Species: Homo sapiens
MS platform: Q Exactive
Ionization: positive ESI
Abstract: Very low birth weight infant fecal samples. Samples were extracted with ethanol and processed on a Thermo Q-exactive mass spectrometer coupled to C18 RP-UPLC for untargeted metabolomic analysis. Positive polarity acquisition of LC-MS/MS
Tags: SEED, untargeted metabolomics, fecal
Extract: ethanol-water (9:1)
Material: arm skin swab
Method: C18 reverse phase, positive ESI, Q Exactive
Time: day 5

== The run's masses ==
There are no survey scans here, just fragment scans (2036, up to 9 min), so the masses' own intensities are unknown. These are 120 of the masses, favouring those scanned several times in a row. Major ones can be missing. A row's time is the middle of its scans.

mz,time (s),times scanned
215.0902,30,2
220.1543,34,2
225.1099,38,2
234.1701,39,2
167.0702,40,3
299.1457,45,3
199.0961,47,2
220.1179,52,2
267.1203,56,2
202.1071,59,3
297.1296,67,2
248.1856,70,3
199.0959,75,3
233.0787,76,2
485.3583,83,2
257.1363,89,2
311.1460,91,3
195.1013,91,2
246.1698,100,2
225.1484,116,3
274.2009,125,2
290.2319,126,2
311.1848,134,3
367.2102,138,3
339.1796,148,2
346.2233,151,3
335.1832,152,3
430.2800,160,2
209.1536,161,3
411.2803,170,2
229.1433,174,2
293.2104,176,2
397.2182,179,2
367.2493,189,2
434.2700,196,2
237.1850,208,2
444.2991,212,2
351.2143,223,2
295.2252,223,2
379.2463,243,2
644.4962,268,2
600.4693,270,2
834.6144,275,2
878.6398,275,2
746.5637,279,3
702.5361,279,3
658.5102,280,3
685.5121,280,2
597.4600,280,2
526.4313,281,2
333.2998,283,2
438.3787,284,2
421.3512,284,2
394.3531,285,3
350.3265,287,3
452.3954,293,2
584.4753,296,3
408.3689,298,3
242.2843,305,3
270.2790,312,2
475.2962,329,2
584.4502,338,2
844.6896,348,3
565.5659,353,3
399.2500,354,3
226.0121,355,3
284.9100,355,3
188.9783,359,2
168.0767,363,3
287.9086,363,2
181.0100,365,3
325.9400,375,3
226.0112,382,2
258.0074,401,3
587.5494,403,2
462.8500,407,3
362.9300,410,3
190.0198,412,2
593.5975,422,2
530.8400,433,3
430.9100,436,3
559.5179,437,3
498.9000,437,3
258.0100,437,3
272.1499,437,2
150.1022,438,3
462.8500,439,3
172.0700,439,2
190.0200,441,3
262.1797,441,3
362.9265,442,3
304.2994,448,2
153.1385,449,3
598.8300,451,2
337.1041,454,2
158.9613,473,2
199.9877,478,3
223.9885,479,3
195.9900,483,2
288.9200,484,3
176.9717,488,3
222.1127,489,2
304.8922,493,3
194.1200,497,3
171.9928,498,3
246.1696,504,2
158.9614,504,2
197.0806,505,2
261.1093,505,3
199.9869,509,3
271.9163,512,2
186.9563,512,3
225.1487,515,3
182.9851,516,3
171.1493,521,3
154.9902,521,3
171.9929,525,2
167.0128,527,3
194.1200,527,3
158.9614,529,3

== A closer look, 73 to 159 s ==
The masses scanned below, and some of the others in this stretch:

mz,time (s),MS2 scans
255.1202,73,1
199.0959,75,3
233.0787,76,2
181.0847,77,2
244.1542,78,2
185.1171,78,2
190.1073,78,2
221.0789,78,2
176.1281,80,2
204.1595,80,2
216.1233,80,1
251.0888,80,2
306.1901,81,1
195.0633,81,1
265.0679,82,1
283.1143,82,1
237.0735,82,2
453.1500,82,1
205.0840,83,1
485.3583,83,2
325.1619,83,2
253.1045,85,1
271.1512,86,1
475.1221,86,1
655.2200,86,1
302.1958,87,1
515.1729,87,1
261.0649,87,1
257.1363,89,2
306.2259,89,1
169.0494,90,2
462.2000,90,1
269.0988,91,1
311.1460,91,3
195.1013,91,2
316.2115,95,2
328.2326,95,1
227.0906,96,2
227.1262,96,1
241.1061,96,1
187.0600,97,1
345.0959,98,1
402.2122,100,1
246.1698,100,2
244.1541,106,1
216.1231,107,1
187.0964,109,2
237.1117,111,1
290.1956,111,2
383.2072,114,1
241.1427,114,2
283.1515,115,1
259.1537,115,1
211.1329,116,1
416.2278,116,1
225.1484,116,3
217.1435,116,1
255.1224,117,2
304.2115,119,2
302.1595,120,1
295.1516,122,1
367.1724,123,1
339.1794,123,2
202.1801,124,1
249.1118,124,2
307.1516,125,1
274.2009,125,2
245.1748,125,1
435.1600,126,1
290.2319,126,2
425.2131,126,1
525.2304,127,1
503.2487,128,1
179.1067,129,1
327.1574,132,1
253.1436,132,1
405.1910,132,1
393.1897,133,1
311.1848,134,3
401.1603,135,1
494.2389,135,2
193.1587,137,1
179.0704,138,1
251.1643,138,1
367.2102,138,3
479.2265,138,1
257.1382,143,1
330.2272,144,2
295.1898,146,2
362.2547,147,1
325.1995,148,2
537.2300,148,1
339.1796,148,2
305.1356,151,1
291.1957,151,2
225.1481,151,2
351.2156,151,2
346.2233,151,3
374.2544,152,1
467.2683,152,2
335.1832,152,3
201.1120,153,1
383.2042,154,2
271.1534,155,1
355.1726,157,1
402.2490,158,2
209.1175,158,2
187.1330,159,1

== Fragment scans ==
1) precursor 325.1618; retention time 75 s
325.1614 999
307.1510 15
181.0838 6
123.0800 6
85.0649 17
Likely formula C15H26O6 ([M+Na]+, ion C15H26NaO6+). (p = 0.82).
Annotated peaks:
  85.0649 C5H9O+
  181.0838 C8H14NaO3+
  307.1510 C15H24NaO5+
  325.1614 precursor

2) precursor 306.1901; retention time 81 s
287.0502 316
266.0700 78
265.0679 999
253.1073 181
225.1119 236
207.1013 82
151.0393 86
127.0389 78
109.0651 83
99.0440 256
Tentative composition C14H28NO6+. A better scan would help confirm this. Much of the strong signal is not assigned to this ion.

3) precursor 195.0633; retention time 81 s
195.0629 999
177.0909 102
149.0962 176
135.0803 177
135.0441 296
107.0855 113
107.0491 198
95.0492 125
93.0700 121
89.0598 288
Tentative composition C8H12NaO4+. A better scan would help confirm this. (p = 0.77).
Annotated peaks:
  89.0598 C4H9O2+
  93.0700 C7H9+
  95.0492 C6H7O+
  107.0491 C7H7O+
  135.0441 C8H7O2+
  195.0629 precursor

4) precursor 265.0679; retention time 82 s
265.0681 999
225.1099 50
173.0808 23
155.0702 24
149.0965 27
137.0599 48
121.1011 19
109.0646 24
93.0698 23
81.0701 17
Likely formula C11H14O6 ([M+Na]+, ion C11H14NaO6+). (p = 0.78).
Annotated peaks:
  81.0701 C6H9+
  93.0698 C7H9+
  109.0646 C7H9O+
  137.0599 C8H9O2+
  155.0702 C8H11O3+
  173.0808 C8H13O4+
  265.0681 precursor

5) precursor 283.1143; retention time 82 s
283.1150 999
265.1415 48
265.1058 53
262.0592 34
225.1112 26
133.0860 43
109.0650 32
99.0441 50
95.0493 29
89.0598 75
Tentative composition C12H20NaO6+. A better scan would help confirm this. (p = 0.89).
Annotated peaks:
  89.0598 C4H9O2+
  95.0493 C6H7O+
  99.0441 C5H7O2+
  109.0650 C7H9O+
  133.0860 C6H13O3+
  265.1058 C12H18NaO5+
  283.1150 precursor

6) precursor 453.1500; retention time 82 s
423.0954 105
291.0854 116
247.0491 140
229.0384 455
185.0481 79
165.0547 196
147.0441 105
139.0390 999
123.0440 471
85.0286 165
Fragments with one fitting formula: 85.0286 C4H5O2+. Tentative formulas, best first: C20H25N2O10+ 0.34.

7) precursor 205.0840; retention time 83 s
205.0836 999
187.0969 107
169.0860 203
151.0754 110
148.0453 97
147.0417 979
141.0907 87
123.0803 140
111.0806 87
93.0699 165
Tentative composition C10H14NaO3+. (p = 0.65).
Annotated peaks:
  93.0699 C7H9+
  111.0806 C7H11O+
  141.0907 C8H13O2+
  147.0417 C7H8NaO2+
  151.0754 C9H11O2+
  169.0860 C9H13O3+
  205.0836 precursor
Possible structures for C10H14O3 [M+Na]+ (probability):
  2,2,6-trimethyl-7,7a-dihydro-3aH-1,3-benzodioxol-4-one, CC1=CC(=O)C2OC(C)(C)OC2C1: 5%
  2,2-dimethyl-4,4a,8,8a-tetrahydro-1,3-benzodioxin-5-one, CC1(C)OCC2C(=O)C=CCC2O1: 4%
  2,2,3a-trimethyl-4,7a-dihydro-1,3-benzodioxol-5-one, CC1(C)OC2C=CC(=O)CC2(C)O1: 3%
  something else: 88%

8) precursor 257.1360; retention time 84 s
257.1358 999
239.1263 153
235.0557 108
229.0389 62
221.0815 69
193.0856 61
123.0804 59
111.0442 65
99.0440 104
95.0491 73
Tentative composition C11H22NaO5+. (p = 0.64).
Annotated peaks:
  95.0491 C6H7O+
  99.0440 C5H7O2+
  111.0442 C6H7O2+
  239.1263 C11H20NaO4+
  257.1358 precursor

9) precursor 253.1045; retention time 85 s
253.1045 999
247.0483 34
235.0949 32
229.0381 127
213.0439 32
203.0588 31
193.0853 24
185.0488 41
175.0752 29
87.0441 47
Likely formula C11H18O5 ([M+Na]+, ion C11H18NaO5+).

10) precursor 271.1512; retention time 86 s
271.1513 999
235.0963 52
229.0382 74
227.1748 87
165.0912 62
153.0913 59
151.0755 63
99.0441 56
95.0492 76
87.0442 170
Fragments with one fitting formula: 87.0442 C4H7O2+.

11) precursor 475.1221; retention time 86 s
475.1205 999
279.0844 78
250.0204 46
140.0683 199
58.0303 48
The ion is C21H24NaO11+. Another ion of the same compound would help confirm this.

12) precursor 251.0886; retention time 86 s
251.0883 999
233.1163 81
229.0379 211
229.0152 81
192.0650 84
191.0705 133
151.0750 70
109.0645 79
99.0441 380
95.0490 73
Tentative composition C11H16NaO5+. (p = 0.71).
Annotated peaks:
  95.0490 C6H7O+
  99.0441 C5H7O2+
  109.0645 C7H9O+
  151.0750 C9H11O2+
  191.0705 C11H11O3+
  251.0883 precursor

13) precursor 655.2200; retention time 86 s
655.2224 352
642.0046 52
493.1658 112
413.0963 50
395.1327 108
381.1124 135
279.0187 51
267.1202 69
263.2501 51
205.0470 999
Likely formula C28H40O16 ([M+Na]+, ion C28H40NaO16+). (p = 0.89).
Annotated peaks:
  205.0470 C9H10NaO4+
  267.1202 C12H20NaO5+
  493.1658 C22H30NaO11+
  655.2224 precursor

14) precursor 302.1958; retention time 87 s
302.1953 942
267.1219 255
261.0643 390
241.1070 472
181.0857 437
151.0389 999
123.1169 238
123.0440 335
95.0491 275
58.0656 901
Tentative composition C15H28NO5+. A better scan would help confirm this. (p = 0.71).
Annotated peaks:
  58.0656 C3H8N+
  95.0491 C6H7O+
  123.0440 C7H7O2+
  123.1169 C9H15+
  151.0389 C8H7O3+
  302.1953 precursor

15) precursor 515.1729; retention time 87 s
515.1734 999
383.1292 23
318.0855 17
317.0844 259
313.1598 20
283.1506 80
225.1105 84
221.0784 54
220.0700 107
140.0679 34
Tentative composition C21H32NaO13+. A better scan would help confirm this. (p = 0.66).
Annotated peaks:
  220.0700 C10H13NaO4+•
  221.0784 C10H14NaO4+
  225.1105 C10H18NaO4+
  283.1506 C13H24NaO5+
  317.0844 C11H18NaO9+
  383.1292 C16H24NaO9+
  515.1734 precursor

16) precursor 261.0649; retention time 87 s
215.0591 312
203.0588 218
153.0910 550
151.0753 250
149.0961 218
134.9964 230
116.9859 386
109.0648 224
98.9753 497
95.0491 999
Reads as calcium adduct ion (CaC9H17O6+). (p = 0.55)

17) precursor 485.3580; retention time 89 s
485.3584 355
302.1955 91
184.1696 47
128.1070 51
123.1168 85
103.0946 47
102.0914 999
Likely CC1(C)CC(OC(=O)CCC(=O)OC2CC(C)(C)N(CCO)C(C)(C)C2)CC(C)(C)N1CCO (C26H48N2O6, [M+H]+). (p = 0.72).
Annotated peaks:
  102.0914 C5H12NO+
  123.1168 C9H15+
  128.1070 C7H14NO+
  184.1696 C11H22NO+
  302.1955 C15H28NO5+
  485.3584 precursor
Possible structures for C26H48N2O6 [M+H]+ (probability):
  CC1(C)CC(OC(=O)CCC(=O)OC2CC(C)(C)N(CCO)C(C)(C)C2)CC(C)(C)N1CCO: 72%
  CCON1C(C)(C)CC(OC(=O)CCC(=O)OC2CC(C)(C)N(OCC)C(C)(C)C2)CC1(C)C: 4%
  something else: 24%

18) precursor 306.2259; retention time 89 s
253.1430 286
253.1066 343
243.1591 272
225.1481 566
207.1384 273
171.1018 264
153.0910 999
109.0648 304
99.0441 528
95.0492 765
Tentative composition C15H32NO5+. (p = 0.69).
Annotated peaks:
  95.0492 C6H7O+
  99.0441 C5H7O2+
  109.0648 C7H9O+
  153.0910 C9H13O2+
  207.1384 C13H19O2+
  225.1481 C13H21O3+
  243.1591 C13H23O4+

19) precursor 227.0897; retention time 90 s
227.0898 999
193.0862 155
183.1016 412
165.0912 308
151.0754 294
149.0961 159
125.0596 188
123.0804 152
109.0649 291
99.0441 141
Unknown.

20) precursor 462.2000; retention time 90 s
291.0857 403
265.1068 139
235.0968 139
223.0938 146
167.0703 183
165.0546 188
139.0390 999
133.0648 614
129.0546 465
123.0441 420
Tentative composition C20H32NO11+. A better scan would help confirm this. (p = 0.73).
Annotated peaks:
  123.0441 C7H7O2+
  129.0546 C6H9O3+
  133.0648 C9H9O+
  139.0390 C7H7O3+
  165.0546 C9H9O3+
  167.0703 C9H11O3+
  235.0968 C13H15O4+
  265.1068 C14H17O5+

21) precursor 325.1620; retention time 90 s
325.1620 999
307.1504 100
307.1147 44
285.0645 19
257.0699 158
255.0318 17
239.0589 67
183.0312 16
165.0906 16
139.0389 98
Tentative composition C15H26NaO6+.

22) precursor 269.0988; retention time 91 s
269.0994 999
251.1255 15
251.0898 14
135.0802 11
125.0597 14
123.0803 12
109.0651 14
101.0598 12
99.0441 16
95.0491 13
Tentative composition C11H18NaO6+. Another ion of the same compound would help confirm this. (p = 0.88).
Annotated peaks:
  95.0491 C6H7O+
  99.0441 C5H7O2+
  101.0598 C5H9O2+
  109.0651 C7H9O+
  125.0597 C7H9O2+
  135.0802 C9H11O+
  251.0898 C11H16NaO5+
  269.0994 precursor

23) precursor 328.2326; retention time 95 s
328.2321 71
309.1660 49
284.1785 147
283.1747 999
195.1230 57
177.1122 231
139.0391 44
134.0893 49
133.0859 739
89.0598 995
[M+NH4]+ of C14H30O7; best candidate, uncertain: CCOCCOCCOCCOCCOCCOCCO. (p = 0.62). Class: Organooxygen compounds.
Annotated peaks:
  89.0598 C4H9O2+
  133.0859 C6H13O3+
  139.0391 C7H7O3+
  177.1122 C8H17O4+
  195.1230 C8H19O5+
  283.1747 C12H27O7+
  328.2321 precursor
Possible structures for C14H30O7 [M+NH4]+ (probability):
  CCOCCOCCOCCOCCOCCOCCO: 62%
  something else: 38%

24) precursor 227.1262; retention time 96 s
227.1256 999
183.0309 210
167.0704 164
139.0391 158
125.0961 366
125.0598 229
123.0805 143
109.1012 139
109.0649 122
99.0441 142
Fragments with one fitting formula: 109.1012 C8H13+.

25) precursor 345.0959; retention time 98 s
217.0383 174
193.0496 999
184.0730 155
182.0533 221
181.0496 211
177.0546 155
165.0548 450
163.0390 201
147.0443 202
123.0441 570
Likely formula C18H16O7 ([M+H]+, ion C18H17O7+). (p = 0.78).
Annotated peaks:
  123.0441 C7H7O2+
  147.0443 C9H7O2+
  163.0390 C9H7O3+
  165.0548 C9H9O3+
  177.0546 C10H9O3+
  181.0496 C9H9O4+
  193.0496 C10H9O4+

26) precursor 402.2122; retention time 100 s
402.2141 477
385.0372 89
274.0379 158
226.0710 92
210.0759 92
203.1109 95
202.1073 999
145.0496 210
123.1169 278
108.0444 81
Likely formula C19H31NO8 ([M+H]+, ion C19H32NO8+). A better scan would help confirm this. (p = 0.84).
Annotated peaks:
  108.0444 C6H6NO+
  123.1169 C9H15+
  145.0496 C6H9O4+
  202.1073 C9H16NO4+
  210.0759 C10H12NO4+
  226.0710 C10H12NO5+
  402.2141 precursor
Possible structures for C19H31NO8 [M+H]+ (probability):
  CC1(C)CC(OC(=O)CCC(=O)O)CC(C)(C)N1CCOC(=O)CCC(=O)O (in silico): 17%
  something else: 83%

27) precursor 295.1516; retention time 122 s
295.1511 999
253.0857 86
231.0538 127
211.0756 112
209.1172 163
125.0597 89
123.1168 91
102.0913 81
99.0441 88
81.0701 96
The ion is C14H24NaO5+. Another ion of the same compound would help confirm this. (p = 0.95).
Annotated peaks:
  81.0701 C6H9+
  99.0441 C5H7O2+
  123.1168 C9H15+
  125.0597 C7H9O2+
  209.1172 C12H17O3+
  295.1511 precursor

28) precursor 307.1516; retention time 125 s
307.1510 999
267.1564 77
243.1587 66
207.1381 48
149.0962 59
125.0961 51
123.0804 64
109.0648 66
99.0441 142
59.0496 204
Likely formula C15H24O5 ([M+Na]+, ion C15H24NaO5+). (p = 0.95).
Annotated peaks:
  59.0496 C3H7O+
  99.0441 C5H7O2+
  109.0648 C7H9O+
  149.0962 C10H13O+
  207.1381 C13H19O2+
  243.1587 C13H23O4+
  307.1510 precursor

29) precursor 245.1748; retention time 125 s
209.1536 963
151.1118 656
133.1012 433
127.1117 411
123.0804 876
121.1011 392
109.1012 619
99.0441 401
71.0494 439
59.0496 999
Likely formula C13H24O4 ([M+H]+, ion C13H25O4+). (p = 0.93).
Annotated peaks:
  59.0496 C3H7O+
  71.0494 C4H7O+
  99.0441 C5H7O2+
  109.1012 C8H13+
  127.1117 C8H15O+
  133.1012 C10H13+
  151.1118 C10H15O+
  209.1536 C13H21O2+

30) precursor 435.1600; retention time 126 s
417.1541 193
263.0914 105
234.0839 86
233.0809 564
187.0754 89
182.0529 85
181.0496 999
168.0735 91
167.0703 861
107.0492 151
Tentative formulas, best first: C17H27N2O11+ 0.18.

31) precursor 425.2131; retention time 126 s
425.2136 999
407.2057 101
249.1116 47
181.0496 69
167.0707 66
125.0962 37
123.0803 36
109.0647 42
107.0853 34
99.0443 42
Fragments with one fitting formula: 107.0853 C8H11+, 99.0443 C5H7O2+.

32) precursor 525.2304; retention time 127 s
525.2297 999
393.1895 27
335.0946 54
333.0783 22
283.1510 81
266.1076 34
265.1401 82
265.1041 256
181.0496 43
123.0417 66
Likely formula C24H38O11 ([M+Na]+, ion C24H38NaO11+). (p = 0.95).
Annotated peaks:
  123.0417 C5H8NaO2+
  181.0496 C9H9O4+
  265.1041 C12H18NaO5+
  265.1401 C13H22NaO4+
  283.1510 C13H24NaO5+
  333.0783 C11H18NaO10+
  335.0946 C11H20NaO10+
  393.1895 C19H30NaO7+
  525.2297 precursor
Possible structures for C24H38O11 [M+Na]+ (probability):
  Eriojaposide A, CC1=CC(=O)CC(C)(C)C1C=CC(C)OC1OC(COC2OCC(O)C(O)C2O)C(O)C(O)C1O: 7%
  CC(=O)C=CC1=C(C)CC(OC2OC(COC3OCC(O)(CO)C3O)C(O)C(O)C2O)CC1(C)C: 3%
  something else: 90%

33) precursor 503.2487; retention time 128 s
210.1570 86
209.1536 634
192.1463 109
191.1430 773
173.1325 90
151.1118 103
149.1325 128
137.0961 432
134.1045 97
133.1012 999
Comes out with scan 32, and together they fit one molecule, C24H38O11, as [M+Na]+ there and [M+H]+ here. The ion is then C24H39O11+.
Annotated peaks:
  133.1012 C10H13+
  137.0961 C9H13O+
  149.1325 C11H17+
  151.1118 C10H15O+
  173.1325 C13H17+
  191.1430 C13H19O+
  209.1536 C13H21O2+

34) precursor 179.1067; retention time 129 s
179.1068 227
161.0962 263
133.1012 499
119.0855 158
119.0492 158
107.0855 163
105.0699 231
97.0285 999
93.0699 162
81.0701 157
The ion is C11H15O2+. (p = 1.00).
Annotated peaks:
  81.0701 C6H9+
  93.0699 C7H9+
  97.0285 C5H5O2+
  105.0699 C8H9+
  107.0855 C8H11+
  119.0492 C8H7O+
  119.0855 C9H11+
  133.1012 C10H13+
  161.0962 C11H13O+
  179.1068 precursor

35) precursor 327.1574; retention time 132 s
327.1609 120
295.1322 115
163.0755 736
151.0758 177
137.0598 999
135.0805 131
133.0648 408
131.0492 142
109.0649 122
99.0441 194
The ion is C20H23O4+. (p = 1.00).
Annotated peaks:
  99.0441 C5H7O2+
  109.0649 C7H9O+
  131.0492 C9H7O+
  133.0648 C9H9O+
  135.0805 C9H11O+
  137.0598 C8H9O2+
  151.0758 C9H11O2+
  163.0755 C10H11O2+
  295.1322 C19H19O3+
  327.1609 precursor

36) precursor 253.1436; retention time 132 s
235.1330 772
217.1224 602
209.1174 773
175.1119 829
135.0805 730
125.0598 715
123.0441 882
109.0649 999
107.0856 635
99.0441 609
Tentative composition C14H21O4+. (p = 0.88).
Annotated peaks:
  99.0441 C5H7O2+
  107.0856 C8H11+
  109.0649 C7H9O+
  123.0441 C7H7O2+
  125.0598 C7H9O2+
  135.0805 C9H11O+
  175.1119 C12H15O+
  209.1174 C12H17O3+
  217.1224 C14H17O2+
  235.1330 C14H19O3+

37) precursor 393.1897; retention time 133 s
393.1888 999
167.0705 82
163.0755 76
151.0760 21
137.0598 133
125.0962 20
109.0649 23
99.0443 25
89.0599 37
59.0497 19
Tentative composition C21H29O7+. Another ion of the same compound would help confirm this. (p = 0.80).
Annotated peaks:
  59.0497 C3H7O+
  89.0599 C4H9O2+
  99.0443 C5H7O2+
  109.0649 C7H9O+
  137.0598 C8H9O2+
  151.0760 C9H11O2+
  163.0755 C10H11O2+
  167.0705 C9H11O3+
  393.1888 precursor

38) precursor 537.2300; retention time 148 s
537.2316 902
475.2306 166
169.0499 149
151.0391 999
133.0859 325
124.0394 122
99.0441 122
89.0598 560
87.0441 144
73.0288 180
Tentative composition C27H37O11+. A better scan would help confirm this. (p = 0.82).
Annotated peaks:
  73.0288 C3H5O2+
  87.0441 C4H7O2+
  89.0598 C4H9O2+
  99.0441 C5H7O2+
  133.0859 C6H13O3+
  151.0391 C8H7O3+
  169.0499 C8H9O4+
  475.2306 C26H35O8+
  537.2316 precursor

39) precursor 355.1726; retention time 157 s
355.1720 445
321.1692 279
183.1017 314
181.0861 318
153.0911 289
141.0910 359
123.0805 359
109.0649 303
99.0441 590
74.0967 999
Fragments with one fitting formula: 74.0967 C4H12N+.

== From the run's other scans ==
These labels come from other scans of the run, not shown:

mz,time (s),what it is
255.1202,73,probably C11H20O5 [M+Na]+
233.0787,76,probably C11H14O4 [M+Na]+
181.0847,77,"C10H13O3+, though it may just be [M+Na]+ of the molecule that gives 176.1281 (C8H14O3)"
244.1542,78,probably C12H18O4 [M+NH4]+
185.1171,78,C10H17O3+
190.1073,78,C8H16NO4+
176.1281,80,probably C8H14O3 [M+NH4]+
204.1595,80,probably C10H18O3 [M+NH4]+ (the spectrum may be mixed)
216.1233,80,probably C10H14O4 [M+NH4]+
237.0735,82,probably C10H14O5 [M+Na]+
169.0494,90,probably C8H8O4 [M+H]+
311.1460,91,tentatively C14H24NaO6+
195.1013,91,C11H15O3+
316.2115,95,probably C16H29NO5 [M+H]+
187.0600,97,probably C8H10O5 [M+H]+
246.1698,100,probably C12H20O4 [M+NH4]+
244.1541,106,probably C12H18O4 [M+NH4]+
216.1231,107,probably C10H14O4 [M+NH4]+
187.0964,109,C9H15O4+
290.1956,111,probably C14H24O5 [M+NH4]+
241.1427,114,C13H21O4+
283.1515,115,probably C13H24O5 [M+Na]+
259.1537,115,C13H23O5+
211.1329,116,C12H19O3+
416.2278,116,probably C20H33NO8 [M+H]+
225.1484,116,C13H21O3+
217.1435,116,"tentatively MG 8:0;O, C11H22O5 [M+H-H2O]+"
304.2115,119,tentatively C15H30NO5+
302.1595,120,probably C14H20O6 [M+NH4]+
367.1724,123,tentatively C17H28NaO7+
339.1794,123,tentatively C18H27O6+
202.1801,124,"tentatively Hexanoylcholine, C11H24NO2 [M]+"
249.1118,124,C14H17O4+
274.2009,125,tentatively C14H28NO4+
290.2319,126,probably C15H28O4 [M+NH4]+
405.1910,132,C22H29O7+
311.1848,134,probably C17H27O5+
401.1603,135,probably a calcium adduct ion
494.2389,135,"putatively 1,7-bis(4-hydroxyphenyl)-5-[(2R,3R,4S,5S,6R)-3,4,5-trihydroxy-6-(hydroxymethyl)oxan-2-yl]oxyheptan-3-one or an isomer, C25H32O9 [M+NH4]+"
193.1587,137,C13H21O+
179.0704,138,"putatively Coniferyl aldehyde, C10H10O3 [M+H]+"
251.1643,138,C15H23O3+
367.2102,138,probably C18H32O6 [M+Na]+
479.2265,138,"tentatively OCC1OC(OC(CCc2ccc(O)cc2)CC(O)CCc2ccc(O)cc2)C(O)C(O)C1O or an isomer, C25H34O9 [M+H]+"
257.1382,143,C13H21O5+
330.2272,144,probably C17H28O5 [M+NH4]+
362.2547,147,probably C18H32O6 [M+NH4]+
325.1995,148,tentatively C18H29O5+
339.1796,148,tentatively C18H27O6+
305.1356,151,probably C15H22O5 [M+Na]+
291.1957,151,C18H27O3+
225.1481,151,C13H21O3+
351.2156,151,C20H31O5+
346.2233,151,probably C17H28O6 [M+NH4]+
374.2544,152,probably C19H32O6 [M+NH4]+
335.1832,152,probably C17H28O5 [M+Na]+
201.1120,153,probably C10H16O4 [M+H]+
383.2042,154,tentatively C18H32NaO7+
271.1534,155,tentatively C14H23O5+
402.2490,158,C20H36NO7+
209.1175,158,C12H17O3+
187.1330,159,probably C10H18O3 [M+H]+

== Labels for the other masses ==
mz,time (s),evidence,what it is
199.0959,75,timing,probably [M+H]+ of the molecule that gives 216.1233 (C10H14O4)
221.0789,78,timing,probably [M+Na]+ of the molecule that gives 216.1233 (C10H14O4)
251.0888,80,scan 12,tentatively C11H16NaO5+
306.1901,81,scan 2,tentatively C14H28NO6+ (the spectrum may be mixed)
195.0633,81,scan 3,tentatively C8H12NaO4+
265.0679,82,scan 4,probably C11H14O6 [M+Na]+
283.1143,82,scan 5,tentatively C12H20NaO6+
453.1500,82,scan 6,unassigned
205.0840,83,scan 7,tentatively C10H14NaO3+
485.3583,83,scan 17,"likely CC1(C)CC(OC(=O)CCC(=O)OC2CC(C)(C)N(CCO)C(C)(C)C2)CC(C)(C)N1CCO, C26H48N2O6 [M+H]+, usually a lab contaminant"
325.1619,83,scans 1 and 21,probably C15H26O6 [M+Na]+
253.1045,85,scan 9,probably C11H18O5 [M+Na]+
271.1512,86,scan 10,unassigned
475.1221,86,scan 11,probably C21H24NaO11+
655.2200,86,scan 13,probably C28H40O16 [M+Na]+
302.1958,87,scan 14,tentatively C15H28NO5+
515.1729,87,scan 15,tentatively C21H32NaO13+
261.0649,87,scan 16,probably a calcium adduct ion
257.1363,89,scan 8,tentatively C11H22NaO5+
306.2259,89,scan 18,tentatively C15H32NO5+
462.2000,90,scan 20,tentatively C20H32NO11+
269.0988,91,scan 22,tentatively C11H18NaO6+
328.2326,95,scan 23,"tentatively CCOCCOCCOCCOCCOCCOCCO, C14H30O7 [M+NH4]+, usually a lab contaminant"
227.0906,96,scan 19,unassigned
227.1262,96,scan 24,unassigned
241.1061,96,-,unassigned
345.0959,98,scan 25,probably C18H16O7 [M+H]+
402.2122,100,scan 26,probably C19H31NO8 [M+H]+
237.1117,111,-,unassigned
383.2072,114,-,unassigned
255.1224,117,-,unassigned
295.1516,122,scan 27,probably C14H24NaO5+
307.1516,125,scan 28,probably C15H24O5 [M+Na]+
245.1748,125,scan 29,probably C13H24O4 [M+H]+
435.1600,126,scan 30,unassigned
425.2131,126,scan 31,unassigned
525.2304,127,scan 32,probably C24H38O11 [M+Na]+
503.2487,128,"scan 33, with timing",probably [M+H]+ of the molecule that gives 525.2304 (C24H38O11)
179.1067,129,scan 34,C11H15O2+
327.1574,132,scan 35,C20H23O4+
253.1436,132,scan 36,tentatively C14H21O4+
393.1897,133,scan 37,tentatively C21H29O7+
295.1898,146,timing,probably [M+H-H2O]+ of the molecule that gives 330.2272 (C17H28O5)
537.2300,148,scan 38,tentatively C27H37O11+
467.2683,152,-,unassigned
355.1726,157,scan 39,unassigned

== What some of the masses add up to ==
- At 80 s, 3 masses probably come from one molecule, C10H14O4: 216.1233 [M+NH4]+, 199.0959 [M+H]+ and 221.0789 [M+Na]+.
- At 127 s, 2 masses probably come from one molecule, C24H38O11: 525.2304 [M+Na]+ and 503.2487 [M+H]+.
- At 144 s, 2 masses probably come from one molecule, C17H28O5: 330.2272 [M+NH4]+ and 295.1898 [M+H-H2O]+.